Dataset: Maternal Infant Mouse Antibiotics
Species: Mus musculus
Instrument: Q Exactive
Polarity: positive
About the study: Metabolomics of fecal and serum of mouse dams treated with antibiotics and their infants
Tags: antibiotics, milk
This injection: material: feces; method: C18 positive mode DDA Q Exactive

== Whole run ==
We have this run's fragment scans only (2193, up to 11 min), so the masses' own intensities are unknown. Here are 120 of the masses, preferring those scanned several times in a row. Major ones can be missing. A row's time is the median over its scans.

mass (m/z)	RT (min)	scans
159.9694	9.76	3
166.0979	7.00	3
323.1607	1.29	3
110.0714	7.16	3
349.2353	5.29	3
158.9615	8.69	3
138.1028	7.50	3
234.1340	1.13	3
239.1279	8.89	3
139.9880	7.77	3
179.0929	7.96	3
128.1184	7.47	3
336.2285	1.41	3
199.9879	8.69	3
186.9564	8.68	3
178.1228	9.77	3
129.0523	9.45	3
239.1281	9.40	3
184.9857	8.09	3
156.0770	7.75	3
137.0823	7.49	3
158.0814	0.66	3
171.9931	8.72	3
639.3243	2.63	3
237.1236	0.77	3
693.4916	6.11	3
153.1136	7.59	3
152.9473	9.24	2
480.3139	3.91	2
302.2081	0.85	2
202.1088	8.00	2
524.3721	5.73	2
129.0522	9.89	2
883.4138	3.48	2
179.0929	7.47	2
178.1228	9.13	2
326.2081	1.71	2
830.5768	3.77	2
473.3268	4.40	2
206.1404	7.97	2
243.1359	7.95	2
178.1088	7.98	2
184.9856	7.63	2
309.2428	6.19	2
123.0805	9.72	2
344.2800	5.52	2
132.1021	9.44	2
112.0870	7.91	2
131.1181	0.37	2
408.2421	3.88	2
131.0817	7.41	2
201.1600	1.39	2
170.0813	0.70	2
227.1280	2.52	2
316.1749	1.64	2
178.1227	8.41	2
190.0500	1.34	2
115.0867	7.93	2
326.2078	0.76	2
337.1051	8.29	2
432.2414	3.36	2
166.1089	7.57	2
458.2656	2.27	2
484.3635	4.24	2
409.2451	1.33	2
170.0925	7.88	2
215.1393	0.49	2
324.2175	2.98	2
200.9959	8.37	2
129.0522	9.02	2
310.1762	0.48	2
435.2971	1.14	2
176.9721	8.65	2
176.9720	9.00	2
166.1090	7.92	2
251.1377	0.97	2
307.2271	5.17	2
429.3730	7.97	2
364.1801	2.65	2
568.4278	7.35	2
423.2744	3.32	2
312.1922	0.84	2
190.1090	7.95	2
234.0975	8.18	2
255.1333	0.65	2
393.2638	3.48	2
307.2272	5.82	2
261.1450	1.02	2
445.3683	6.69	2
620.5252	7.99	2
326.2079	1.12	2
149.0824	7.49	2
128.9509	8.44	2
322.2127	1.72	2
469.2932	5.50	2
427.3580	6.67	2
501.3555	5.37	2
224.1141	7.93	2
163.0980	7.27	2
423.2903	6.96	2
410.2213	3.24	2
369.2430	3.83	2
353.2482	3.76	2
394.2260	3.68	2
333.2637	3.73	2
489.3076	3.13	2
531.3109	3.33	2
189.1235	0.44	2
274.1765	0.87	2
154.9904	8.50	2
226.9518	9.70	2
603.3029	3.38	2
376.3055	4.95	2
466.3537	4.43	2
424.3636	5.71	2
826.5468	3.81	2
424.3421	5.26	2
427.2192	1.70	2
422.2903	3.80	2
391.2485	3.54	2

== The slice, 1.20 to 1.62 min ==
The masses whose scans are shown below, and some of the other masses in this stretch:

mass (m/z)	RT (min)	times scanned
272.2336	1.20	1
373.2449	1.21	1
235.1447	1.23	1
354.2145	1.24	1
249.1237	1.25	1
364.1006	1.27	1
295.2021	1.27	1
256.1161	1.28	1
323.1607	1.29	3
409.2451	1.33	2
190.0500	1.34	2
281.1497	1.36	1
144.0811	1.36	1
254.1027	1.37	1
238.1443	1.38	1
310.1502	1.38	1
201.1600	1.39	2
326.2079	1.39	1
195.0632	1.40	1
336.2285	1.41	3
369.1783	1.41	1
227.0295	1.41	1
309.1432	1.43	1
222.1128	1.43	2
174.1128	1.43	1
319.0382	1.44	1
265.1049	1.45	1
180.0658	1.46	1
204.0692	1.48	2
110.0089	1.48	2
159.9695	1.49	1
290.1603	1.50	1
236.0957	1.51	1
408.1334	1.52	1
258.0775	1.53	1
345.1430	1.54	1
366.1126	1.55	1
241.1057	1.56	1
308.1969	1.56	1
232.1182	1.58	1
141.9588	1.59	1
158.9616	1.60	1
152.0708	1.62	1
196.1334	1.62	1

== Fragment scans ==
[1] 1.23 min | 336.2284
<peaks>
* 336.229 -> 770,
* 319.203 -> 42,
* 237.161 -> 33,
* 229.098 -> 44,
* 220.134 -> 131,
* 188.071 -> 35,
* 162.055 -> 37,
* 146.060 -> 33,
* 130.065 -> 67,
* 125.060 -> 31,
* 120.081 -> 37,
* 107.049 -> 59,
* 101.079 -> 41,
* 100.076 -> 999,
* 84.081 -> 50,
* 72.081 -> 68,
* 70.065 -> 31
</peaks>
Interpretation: Ion formula probably C18H30N3O3+. Confidence 0.72.
Peaks: 336.229 = precursor | 319.203 = C18H27N2O3+ loss of NH3 | 220.134 = C13H18NO2+ | 130.065 = C9H8N+ | 107.049 = C7H7O+ | 100.076 = C5H10NO+ | 84.081 = C5H10N+ | 72.081 = C4H10N+

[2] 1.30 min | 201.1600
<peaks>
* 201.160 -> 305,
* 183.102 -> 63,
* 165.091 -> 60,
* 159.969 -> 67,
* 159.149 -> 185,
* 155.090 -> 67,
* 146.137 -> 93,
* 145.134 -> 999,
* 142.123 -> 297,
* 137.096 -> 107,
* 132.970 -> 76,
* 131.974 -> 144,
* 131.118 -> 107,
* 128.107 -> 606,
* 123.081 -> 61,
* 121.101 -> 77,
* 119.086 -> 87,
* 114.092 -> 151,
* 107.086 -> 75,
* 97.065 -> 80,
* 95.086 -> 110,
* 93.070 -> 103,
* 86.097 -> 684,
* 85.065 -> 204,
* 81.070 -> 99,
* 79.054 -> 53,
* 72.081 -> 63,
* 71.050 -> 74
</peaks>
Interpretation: C10H21N2O2+; most likely C10H20N2O2 as [M+H]+. No structure assigned. Confidence 0.93.
Candidates for C10H20N2O2 [M+H]+, with the chance of each: CCC(=O)NCCCCCNC(C)=O (in silico) 0.12 | none of these 0.88
Peaks: 201.160 = precursor | 159.149 = C8H19N2O+ loss of C2H2O | 145.134 = C7H17N2O+ loss of C3H4O | 142.123 = C8H16NO+ loss of C2H5NO | 137.096 = C9H13O+ | 131.118 = C6H15N2O+ loss of C4H6O | 128.107 = C7H14NO+ loss of C3H7NO | 123.081 = C8H11O+ | 119.086 = C9H11+ | 114.092 = C6H12NO+ loss of C4H9NO | 107.086 = C8H11+ | 97.065 = C6H9O+ | 95.086 = C7H11+ | 93.070 = C7H9+ | 86.097 = C5H12N+ | 85.065 = C5H9O+ | 81.070 = C6H9+ | 79.054 = C6H7+ | 72.081 = C4H10N+ | 71.050 = C4H7O+

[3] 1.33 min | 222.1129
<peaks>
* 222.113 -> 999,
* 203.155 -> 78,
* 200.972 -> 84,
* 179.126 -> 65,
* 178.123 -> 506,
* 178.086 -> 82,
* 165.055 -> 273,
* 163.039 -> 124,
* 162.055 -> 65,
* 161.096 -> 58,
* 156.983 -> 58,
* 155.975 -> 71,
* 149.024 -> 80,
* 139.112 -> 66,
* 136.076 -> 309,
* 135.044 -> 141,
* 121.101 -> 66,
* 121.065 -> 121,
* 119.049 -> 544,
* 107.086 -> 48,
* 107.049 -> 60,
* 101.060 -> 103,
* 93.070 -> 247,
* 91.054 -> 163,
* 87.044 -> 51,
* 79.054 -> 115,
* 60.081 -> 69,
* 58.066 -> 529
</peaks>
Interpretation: Composition C12H16NO3+; not identified further. Confidence 1.00.
Candidates for C12H16NO3 [M]+, with the chance of each: C[N+](C)(C)CC(=O)c1ccc(C(=O)O)cc1 (in silico) 0.13 | none of these 0.87
Peaks: 222.113 = precursor | 178.123 = C11H16NO+ loss of CO2 | 178.086 = C10H12NO2+ loss of C2H4O | 165.055 = C9H9O3+ loss of C3H7N | 163.039 = C9H7O3+ loss of C3H9N | 162.055 = C9H8NO2+ loss of C3H8O | 161.096 = C11H13O+ loss of CH3NO2 | 149.024 = C8H5O3+ loss of C4H11N | 139.112 = C9H15O+ loss of C3HNO2 | 136.076 = C8H10NO+ loss of C4H6O2 | 135.044 = C8H7O2+ loss of C4H9NO | 121.065 = C8H9O+ | 119.049 = C8H7O+ | 107.086 = C8H11+ | 107.049 = C7H7O+ | 101.060 = C5H9O2+ | 93.070 = C7H9+ | 91.054 = C7H7+ | 87.044 = C4H7O2+ | 79.054 = C6H7+ | 60.081 = C3H10N+ | 58.066 = C3H8N+

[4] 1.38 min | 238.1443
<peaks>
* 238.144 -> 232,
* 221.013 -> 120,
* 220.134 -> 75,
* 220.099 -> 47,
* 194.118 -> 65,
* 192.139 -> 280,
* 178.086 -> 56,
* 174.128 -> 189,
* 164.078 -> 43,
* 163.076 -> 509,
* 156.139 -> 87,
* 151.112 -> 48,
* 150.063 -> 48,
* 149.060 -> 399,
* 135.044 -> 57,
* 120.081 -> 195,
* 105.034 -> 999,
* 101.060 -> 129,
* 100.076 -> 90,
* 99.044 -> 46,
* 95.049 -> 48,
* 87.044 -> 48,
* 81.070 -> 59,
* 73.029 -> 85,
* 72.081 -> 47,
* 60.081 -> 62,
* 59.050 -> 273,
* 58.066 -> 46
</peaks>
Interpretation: Composition C13H20NO3+; not identified further. Confidence 0.97.
Peaks: 238.144 = precursor | 220.134 = C13H18NO2+ loss of H2O | 194.118 = C11H16NO2+ loss of C2H4O | 192.139 = C12H18NO+ loss of CH2O2 | 178.086 = C10H12NO2+ loss of C3H8O | 174.128 = C12H16N+ loss of CH2O2 + H2O | 163.076 = C10H11O2+ loss of C3H9NO | 156.139 = C9H18NO+ loss of C4H2O2 | 151.112 = C10H15O+ loss of C3H5NO2 | 149.060 = C9H9O2+ loss of C4H11NO | 135.044 = C8H7O2+ | 120.081 = C8H10N+ | 105.034 = C7H5O+ | 101.060 = C5H9O2+ | 100.076 = C5H10NO+ | 99.044 = C5H7O2+ | 95.049 = C6H7O+ | 87.044 = C4H7O2+ | 81.070 = C6H9+ | 73.029 = C3H5O2+ | 72.081 = C4H10N+ | 60.081 = C3H10N+ | 59.050 = C3H7O+ | 58.066 = C3H8N+

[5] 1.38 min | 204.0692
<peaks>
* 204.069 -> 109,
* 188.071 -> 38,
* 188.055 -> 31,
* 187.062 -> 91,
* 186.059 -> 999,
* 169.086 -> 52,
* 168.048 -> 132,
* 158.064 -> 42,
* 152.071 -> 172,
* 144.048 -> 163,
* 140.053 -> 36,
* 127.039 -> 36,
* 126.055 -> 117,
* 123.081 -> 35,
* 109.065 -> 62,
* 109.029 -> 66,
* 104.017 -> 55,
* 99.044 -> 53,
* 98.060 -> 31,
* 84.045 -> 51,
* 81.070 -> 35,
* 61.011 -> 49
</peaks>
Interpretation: Composition C8H14NO3S+; not identified further. Confidence 0.96.
Peaks: 204.069 = precursor | 186.059 = C8H12NO2S+ loss of H2O | 168.048 = C8H10NOS+ loss of 2 H2O | 158.064 = C7H12NOS+ loss of CH2O2 | 152.071 = C8H10NO2+ | 144.048 = C6H10NOS+ loss of C2H4O2 | 126.055 = C6H8NO2+ loss of C2H6OS | 109.065 = C7H9O+ loss of CH5NO2S | 109.029 = C6H5O2+ | 104.017 = C3H6NOS+ | 99.044 = C5H7O2+ | 84.045 = C4H6NO+ | 61.011 = C2H5S+

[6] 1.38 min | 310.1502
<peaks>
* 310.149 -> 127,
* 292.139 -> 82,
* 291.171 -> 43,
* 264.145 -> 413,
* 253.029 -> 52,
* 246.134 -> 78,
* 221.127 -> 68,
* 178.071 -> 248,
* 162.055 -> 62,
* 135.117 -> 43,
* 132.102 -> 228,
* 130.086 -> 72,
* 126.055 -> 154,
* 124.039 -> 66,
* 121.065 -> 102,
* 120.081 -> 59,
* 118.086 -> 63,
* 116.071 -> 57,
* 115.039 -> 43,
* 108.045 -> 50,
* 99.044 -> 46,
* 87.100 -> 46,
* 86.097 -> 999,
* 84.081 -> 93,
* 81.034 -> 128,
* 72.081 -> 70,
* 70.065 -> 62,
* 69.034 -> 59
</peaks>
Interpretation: C12H24NO8+; most likely C12H23NO8 as [M+H]+. No structure assigned. Confidence 0.95. Likely class: Carboxylic acids and derivatives.
Candidates for C12H23NO8 [M+H]+, with the chance of each: CCC(C)C(NC(=O)C(O)C(O)C(O)C(O)CO)C(=O)O (in silico) 0.16 | CC(C)CC(NC(=O)C(O)C(O)C(O)C(O)CO)C(=O)O 0.12 | none of these 0.72
Peaks: 310.149 = precursor | 292.139 = C12H22NO7+ loss of H2O | 264.145 = C11H22NO6+ loss of CH2O2 | 246.134 = C11H20NO5+ loss of CH2O2 + H2O | 178.071 = C6H12NO5+ | 162.055 = C9H8NO2+ | 135.117 = C10H15+ | 132.102 = C6H14NO2+ | 130.086 = C6H12NO2+ | 126.055 = C6H8NO2+ | 124.039 = C6H6NO2+ | 121.065 = C8H9O+ | 120.081 = C8H10N+ | 118.086 = C5H12NO2+ | 116.071 = C5H10NO2+ | 115.039 = C5H7O3+ | 108.045 = C6H6NO+ | 99.044 = C5H7O2+ | 86.097 = C5H12N+ | 84.081 = C5H10N+ | 81.034 = C5H5O+ | 72.081 = C4H10N+ | 70.065 = C4H8N+ | 69.034 = C4H5O+

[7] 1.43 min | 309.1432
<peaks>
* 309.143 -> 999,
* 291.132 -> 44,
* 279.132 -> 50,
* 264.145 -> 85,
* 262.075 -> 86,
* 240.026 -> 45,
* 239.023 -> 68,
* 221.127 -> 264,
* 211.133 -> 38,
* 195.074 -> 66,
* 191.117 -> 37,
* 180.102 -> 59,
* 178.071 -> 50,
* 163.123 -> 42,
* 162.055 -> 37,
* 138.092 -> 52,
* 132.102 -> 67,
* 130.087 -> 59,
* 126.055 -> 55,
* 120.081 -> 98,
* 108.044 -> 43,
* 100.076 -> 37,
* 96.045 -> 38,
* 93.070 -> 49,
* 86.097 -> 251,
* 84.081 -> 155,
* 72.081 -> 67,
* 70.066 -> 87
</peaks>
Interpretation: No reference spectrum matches. No formula scored well. Losses from the precursor: H2O to 291.132, CH2O to 279.132. Fragments with one fitting formula: 163.123 C10H15N2+, 138.092 C8H12NO+, 132.102 C6H14NO2+, 130.087 C6H12NO2+, 126.055 C6H8NO2+, 120.081 C8H10N+, 108.044 C6H6NO+, 100.076 C5H10NO+, 96.045 C5H6NO+, 93.070 C7H9+, 86.097 C5H12N+, 84.081 C5H10N+, 72.081 C4H10N+, 70.066 C4H8N+. Often a marker: 120.081 (phenylalanine immonium), 86.097 (leucine or isoleucine immonium), 84.081 (lysine or pipecolate immonium); isomers are possible.

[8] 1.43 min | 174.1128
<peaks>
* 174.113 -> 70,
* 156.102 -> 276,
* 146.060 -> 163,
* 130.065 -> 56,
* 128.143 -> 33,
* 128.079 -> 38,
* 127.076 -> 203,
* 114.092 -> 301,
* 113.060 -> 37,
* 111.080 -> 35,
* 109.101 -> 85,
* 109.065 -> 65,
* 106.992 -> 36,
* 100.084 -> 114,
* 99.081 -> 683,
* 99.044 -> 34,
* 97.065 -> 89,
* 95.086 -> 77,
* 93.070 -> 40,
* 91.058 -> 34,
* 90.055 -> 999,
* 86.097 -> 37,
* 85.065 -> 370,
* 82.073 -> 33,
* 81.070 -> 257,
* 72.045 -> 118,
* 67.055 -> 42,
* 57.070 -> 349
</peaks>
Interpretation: C8H15NO3, [M+H]+: CCCCC(=O)NC(C)C(=O)O or an isomer (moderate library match). The spectrum does not separate it from CCCCC(=O)NCCC(=O)O.
Peaks: 174.113 = precursor | 156.102 = C8H14NO2+ loss of H2O | 127.076 = C7H11O2+ loss of CH5NO | 114.092 = C6H12NO+ loss of C2H4O2 | 111.080 = C7H11O+ loss of CH5NO2 | 109.065 = C7H9O+ | 99.044 = C5H7O2+ loss of C3H9NO | 97.065 = C6H9O+ loss of C2H7NO2 | 95.086 = C7H11+ loss of CH5NO3 | 93.070 = C7H9+ | 90.055 = C3H8NO2+ loss of C5H8O | 85.065 = C5H9O+ loss of C3H7NO2 | 81.070 = C6H9+ loss of C2H7NO3 | 72.045 = C3H6NO+ | 67.055 = C5H7+ | 57.070 = C4H9+

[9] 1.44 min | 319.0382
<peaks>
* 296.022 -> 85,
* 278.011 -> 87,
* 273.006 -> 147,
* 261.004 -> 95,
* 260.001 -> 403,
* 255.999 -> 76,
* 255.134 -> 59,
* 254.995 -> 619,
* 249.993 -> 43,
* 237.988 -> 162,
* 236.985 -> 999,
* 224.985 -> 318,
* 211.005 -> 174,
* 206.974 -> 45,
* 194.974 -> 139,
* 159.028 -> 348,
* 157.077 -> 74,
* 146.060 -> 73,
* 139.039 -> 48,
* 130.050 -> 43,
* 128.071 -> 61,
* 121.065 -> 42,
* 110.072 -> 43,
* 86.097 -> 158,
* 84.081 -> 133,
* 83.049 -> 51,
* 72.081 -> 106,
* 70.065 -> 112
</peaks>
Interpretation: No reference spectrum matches. No formula scored well. Fragments with one fitting formula: 157.077 C10H9N2+, 86.097 C5H12N+, 84.081 C5H10N+, 83.049 C5H7O+, 72.081 C4H10N+, 70.065 C4H8N+. Often a marker: 86.097 (leucine or isoleucine immonium); isomers are possible.

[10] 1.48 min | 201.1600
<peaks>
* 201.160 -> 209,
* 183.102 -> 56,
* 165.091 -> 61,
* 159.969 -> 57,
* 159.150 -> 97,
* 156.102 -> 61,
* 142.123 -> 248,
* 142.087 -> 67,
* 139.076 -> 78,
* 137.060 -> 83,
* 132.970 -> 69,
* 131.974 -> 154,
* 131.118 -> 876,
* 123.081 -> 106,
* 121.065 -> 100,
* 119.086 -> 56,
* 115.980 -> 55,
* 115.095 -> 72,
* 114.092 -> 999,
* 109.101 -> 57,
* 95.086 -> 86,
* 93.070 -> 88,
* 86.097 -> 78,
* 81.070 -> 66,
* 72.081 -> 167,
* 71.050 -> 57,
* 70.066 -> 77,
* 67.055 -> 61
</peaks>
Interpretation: C10H21N2O2+; most likely C10H20N2O2 as [M+H]+. No structure assigned. Confidence 0.92.
Candidates for C10H20N2O2 [M+H]+, with the chance of each: N-(4-acetamidobutyl)butanamide, CCCC(=O)NCCCCNC(C)=O (in silico) 0.09 | CC(=O)NCCCCNC(=O)C(C)C (in silico) 0.03 | none of these 0.88
Peaks: 201.160 = precursor | 159.150 = C8H19N2O+ loss of C2H2O | 156.102 = C8H14NO2+ loss of C2H7N | 142.123 = C8H16NO+ loss of C2H5NO | 142.087 = C7H12NO2+ loss of C3H9N | 131.118 = C6H15N2O+ loss of C4H6O | 123.081 = C8H11O+ | 119.086 = C9H11+ | 114.092 = C6H12NO+ loss of C4H9NO | 109.101 = C8H13+ loss of C2H8N2O2 | 95.086 = C7H11+ | 93.070 = C7H9+ | 86.097 = C5H12N+ | 81.070 = C6H9+ | 72.081 = C4H10N+ | 71.050 = C4H7O+ | 70.066 = C4H8N+ | 67.055 = C5H7+

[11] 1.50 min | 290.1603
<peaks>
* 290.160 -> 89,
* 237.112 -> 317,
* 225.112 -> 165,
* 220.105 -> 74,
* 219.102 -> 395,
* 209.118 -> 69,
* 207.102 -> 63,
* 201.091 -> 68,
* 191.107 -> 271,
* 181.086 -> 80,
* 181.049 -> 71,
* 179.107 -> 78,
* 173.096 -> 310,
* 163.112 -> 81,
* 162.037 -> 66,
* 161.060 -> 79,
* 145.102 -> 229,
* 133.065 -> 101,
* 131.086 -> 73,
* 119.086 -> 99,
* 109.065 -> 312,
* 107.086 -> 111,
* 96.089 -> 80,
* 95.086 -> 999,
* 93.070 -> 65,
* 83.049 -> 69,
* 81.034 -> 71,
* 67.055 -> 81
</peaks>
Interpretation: C13H24NO6+; most likely C13H20O6 as [M+NH4]+. No structure assigned. Confidence 0.85.
Peaks: 290.160 = precursor | 237.112 = C13H17O4+ loss of 2 H2O + NH3 | 225.112 = C12H17O4+ | 219.102 = C13H15O3+ | 209.118 = C12H17O3+ | 207.102 = C12H15O3+ | 201.091 = C13H13O2+ | 191.107 = C12H15O2+ | 181.086 = C10H13O3+ | 179.107 = C11H15O2+ | 173.096 = C12H13O+ | 163.112 = C11H15O+ | 161.060 = C10H9O2+ | 145.102 = C11H13+ | 133.065 = C9H9O+ | 131.086 = C10H11+ | 119.086 = C9H11+ | 109.065 = C7H9O+ | 107.086 = C8H11+ | 95.086 = C7H11+ | 93.070 = C7H9+ | 83.049 = C5H7O+ | 81.034 = C5H5O+ | 67.055 = C5H7+

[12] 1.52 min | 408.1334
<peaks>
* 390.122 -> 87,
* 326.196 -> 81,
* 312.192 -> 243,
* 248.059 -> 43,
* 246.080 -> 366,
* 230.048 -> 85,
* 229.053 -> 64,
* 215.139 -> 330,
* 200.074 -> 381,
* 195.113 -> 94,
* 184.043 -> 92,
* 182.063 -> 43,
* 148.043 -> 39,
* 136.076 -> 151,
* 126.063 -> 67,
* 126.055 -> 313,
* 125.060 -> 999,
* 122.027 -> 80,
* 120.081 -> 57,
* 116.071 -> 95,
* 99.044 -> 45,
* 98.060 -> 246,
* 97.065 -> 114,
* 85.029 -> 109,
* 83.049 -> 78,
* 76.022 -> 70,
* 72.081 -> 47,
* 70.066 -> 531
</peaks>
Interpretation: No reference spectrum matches. Tentative formulas, best first: C16H26NO9S+ 0.10. Losses from the precursor: C6H10O5 to 246.080. Fragments with one fitting formula: 136.076 C8H10NO+, 126.055 C6H8NO2+, 125.060 C7H9O2+, 120.081 C8H10N+, 116.071 C5H10NO2+, 98.060 C5H8NO+, 97.065 C6H9O+, 85.029 C4H5O2+, 83.049 C5H7O+, 70.066 C4H8N+. Often a marker: 136.076 (tyrosine immonium), 70.066 (proline immonium); isomers are possible.

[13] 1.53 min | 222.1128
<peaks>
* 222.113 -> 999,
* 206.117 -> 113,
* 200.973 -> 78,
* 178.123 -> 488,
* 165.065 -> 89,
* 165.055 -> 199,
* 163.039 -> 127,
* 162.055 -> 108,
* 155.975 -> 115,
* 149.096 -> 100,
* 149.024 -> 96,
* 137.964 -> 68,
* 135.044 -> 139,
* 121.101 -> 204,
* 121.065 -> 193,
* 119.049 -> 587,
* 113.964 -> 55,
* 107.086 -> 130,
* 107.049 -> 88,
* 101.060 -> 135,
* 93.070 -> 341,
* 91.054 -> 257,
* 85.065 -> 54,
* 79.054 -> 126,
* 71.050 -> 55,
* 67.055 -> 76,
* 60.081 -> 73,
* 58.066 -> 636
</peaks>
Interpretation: Composition C12H16NO3+; not identified further. Confidence 1.00.
Peaks: 222.113 = precursor | 178.123 = C11H16NO+ loss of CO2 | 165.055 = C9H9O3+ loss of C3H7N | 163.039 = C9H7O3+ loss of C3H9N | 162.055 = C9H8NO2+ loss of C3H8O | 149.096 = C10H13O+ loss of C2H3NO2 | 149.024 = C8H5O3+ loss of C4H11N | 135.044 = C8H7O2+ loss of C4H9NO | 121.065 = C8H9O+ | 119.049 = C8H7O+ | 107.086 = C8H11+ | 107.049 = C7H7O+ | 101.060 = C5H9O2+ | 93.070 = C7H9+ | 91.054 = C7H7+ | 85.065 = C5H9O+ | 79.054 = C6H7+ | 71.050 = C4H7O+ | 67.055 = C5H7+ | 60.081 = C3H10N+ | 58.066 = C3H8N+

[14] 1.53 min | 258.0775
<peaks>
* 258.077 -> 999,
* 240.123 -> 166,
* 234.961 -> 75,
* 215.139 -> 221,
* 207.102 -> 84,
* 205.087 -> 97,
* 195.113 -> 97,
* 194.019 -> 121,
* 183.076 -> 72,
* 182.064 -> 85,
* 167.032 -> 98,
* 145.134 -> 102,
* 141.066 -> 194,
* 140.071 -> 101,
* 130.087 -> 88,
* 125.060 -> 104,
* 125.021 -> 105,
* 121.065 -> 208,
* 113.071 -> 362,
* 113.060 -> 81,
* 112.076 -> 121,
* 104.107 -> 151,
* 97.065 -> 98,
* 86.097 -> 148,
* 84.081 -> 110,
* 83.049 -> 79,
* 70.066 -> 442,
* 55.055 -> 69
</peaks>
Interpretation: C9H17NNaO4S+; most likely C9H17NO4S as [M+Na]+. No structure assigned. Another ion of the same compound would help confirm this. Confidence 0.90.
Peaks: 258.077 = precursor | 182.064 = C9H12NOS+ | 167.032 = C6H8NaO4+ loss of C3H9NS | 140.071 = C7H10NO2+ | 130.087 = C6H12NO2+ | 125.060 = C7H9O2+ | 125.021 = C4H6NaO3+ | 121.065 = C8H9O+ | 113.060 = C6H9O2+ | 112.076 = C6H10NO+ | 104.107 = C5H14NO+ | 97.065 = C6H9O+ | 86.097 = C5H12N+ | 84.081 = C5H10N+ | 83.049 = C5H7O+ | 70.066 = C4H8N+ | 55.055 = C4H7+

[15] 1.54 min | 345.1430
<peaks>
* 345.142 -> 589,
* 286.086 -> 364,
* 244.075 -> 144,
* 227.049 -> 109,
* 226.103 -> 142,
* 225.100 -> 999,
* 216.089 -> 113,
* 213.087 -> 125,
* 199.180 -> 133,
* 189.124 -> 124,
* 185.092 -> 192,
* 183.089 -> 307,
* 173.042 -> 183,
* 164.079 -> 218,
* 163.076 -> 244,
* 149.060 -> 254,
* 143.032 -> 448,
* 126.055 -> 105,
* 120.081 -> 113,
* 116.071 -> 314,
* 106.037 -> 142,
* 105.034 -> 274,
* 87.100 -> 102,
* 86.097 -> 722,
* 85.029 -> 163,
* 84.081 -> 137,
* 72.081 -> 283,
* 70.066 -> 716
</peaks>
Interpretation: C16H22N2NaO5+; most likely C16H22N2O5 as [M+Na]+. No structure assigned. Another ion of the same compound would help confirm this. Confidence 0.81.
Peaks: 345.142 = precursor | 225.100 = C12H14N2NaO+ | 216.089 = C12H12N2O2+• | 213.087 = C9H13N2O4+ | 189.124 = C8H17N2O3+ | 185.092 = C8H13N2O3+ | 183.089 = C10H12N2Na+ | 173.042 = C5H10NaO5+ | 163.076 = C10H11O2+ | 149.060 = C9H9O2+ | 143.032 = C4H8NaO4+ | 126.055 = C6H8NO2+ | 120.081 = C8H10N+ | 116.071 = C5H10NO2+ | 105.034 = C7H5O+ | 86.097 = C5H12N+ | 85.029 = C4H5O2+ | 84.081 = C5H10N+ | 72.081 = C4H10N+ | 70.066 = C4H8N+

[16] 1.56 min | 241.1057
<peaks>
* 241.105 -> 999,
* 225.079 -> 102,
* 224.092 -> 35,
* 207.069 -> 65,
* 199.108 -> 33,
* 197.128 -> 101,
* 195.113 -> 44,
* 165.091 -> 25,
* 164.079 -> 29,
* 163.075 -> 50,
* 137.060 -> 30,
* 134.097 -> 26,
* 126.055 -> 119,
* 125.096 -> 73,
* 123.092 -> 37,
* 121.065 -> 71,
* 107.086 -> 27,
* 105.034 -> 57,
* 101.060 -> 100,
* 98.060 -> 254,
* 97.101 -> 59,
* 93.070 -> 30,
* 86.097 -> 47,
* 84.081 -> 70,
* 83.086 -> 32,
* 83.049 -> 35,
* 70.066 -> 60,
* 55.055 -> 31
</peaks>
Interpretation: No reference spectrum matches. No formula scored well. Fragments with one fitting formula: 165.091 C10H13O2+, 134.097 C9H12N+, 125.096 C8H13O+, 123.092 C7H11N2+, 121.065 C8H9O+, 107.086 C8H11+, 101.060 C5H9O2+, 98.060 C5H8NO+, 97.101 C7H13+, 93.070 C7H9+, 86.097 C5H12N+, 84.081 C5H10N+, 83.086 C6H11+, 83.049 C5H7O+, 70.066 C4H8N+, 55.055 C4H7+. Often a marker: 86.097 (leucine or isoleucine immonium), 84.081 (lysine or pipecolate immonium), 70.066 (proline immonium); isomers are possible.

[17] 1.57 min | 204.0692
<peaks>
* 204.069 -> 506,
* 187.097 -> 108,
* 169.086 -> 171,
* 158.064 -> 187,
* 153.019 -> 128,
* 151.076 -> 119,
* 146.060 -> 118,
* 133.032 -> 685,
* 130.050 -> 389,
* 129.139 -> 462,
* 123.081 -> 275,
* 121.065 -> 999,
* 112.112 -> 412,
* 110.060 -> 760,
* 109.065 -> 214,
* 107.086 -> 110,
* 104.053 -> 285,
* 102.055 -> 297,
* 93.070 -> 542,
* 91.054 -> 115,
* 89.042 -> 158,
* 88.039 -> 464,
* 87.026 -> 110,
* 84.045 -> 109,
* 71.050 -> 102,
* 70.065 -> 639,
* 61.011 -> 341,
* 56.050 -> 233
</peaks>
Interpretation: Ion formula probably C8H14NO3S+. Confidence 0.85.
Peaks: 204.069 = precursor | 158.064 = C7H12NOS+ loss of CH2O2 | 133.032 = C5H9O2S+ loss of C3H5NO | 130.050 = C5H8NO3+ loss of C3H6S | 123.081 = C8H11O+ loss of H3NO2S | 121.065 = C8H9O+ | 112.112 = C7H14N+ loss of CO3S | 110.060 = C6H8NO+ loss of C2H6O2S | 109.065 = C7H9O+ loss of CH5NO2S | 107.086 = C8H11+ loss of H3NO3S | 104.053 = C4H10NS+ | 102.055 = C4H8NO2+ | 93.070 = C7H9+ | 91.054 = C7H7+ | 88.039 = C3H6NO2+ | 87.026 = C4H7S+ | 84.045 = C4H6NO+ | 71.050 = C4H7O+ | 70.065 = C4H8N+ | 61.011 = C2H5S+ | 56.050 = C3H6N+

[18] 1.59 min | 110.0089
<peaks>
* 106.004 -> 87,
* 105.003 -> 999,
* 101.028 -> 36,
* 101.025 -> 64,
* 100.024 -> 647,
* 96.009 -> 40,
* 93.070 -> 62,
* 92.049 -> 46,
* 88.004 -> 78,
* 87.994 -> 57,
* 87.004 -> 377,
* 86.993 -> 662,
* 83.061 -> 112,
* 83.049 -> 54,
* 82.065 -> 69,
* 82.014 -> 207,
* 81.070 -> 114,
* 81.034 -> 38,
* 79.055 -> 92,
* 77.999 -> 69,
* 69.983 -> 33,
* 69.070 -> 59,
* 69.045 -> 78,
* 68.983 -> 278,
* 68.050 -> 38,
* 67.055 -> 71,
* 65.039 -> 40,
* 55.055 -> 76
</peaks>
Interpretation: Probably not a sample metabolite as such: magnesium adduct ion, MgC3H4NO2+. Confidence 0.96.

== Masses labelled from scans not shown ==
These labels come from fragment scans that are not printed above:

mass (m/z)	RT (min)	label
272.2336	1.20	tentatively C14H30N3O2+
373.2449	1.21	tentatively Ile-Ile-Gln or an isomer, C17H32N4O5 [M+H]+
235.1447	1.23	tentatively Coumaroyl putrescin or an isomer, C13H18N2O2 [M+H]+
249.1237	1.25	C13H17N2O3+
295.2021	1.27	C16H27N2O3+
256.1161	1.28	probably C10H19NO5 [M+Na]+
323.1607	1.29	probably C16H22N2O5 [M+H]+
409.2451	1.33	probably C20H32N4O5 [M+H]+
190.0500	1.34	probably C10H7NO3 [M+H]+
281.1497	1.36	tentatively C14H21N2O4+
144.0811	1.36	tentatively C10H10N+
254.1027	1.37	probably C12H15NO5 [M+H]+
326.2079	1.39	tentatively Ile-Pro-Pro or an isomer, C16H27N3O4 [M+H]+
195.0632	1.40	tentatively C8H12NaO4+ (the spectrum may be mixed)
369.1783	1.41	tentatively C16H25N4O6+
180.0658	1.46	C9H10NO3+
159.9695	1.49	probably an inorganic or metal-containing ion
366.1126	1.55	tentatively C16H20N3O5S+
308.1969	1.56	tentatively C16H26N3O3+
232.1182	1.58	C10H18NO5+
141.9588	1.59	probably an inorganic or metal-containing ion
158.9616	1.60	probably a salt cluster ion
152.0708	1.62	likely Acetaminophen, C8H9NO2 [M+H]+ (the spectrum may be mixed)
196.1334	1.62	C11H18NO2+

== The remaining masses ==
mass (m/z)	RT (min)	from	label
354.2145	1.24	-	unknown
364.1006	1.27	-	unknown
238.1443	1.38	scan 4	C13H20NO3+
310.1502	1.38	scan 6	probably C12H23NO8 [M+H]+
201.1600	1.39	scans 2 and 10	probably C10H20N2O2 [M+H]+
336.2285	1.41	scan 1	tentatively C18H30N3O3+
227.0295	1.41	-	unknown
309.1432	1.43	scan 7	unknown
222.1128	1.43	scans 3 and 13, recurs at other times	C12H16NO3+ (perhaps background, or a peak's tail)
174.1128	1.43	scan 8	tentatively CCCCC(=O)NC(C)C(=O)O or an isomer, C8H15NO3 [M+H]+
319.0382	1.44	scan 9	unknown
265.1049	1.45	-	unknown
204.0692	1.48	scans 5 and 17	C8H14NO3S+
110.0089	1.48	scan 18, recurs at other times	probably a magnesium adduct ion (perhaps background, or a peak's tail)
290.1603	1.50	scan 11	probably C13H20O6 [M+NH4]+
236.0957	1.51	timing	probably [M+H]+ of the molecule that gives 258.0775 (C9H17NO4S)
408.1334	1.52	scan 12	unknown
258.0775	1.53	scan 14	probably C9H17NO4S [M+Na]+
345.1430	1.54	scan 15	probably C16H22N2O5 [M+Na]+
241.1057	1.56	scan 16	unknown

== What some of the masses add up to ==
- At 1.53 min, 2 masses probably come from one molecule, C9H17NO4S: 258.0775 [M+Na]+ and 236.0957 [M+H]+.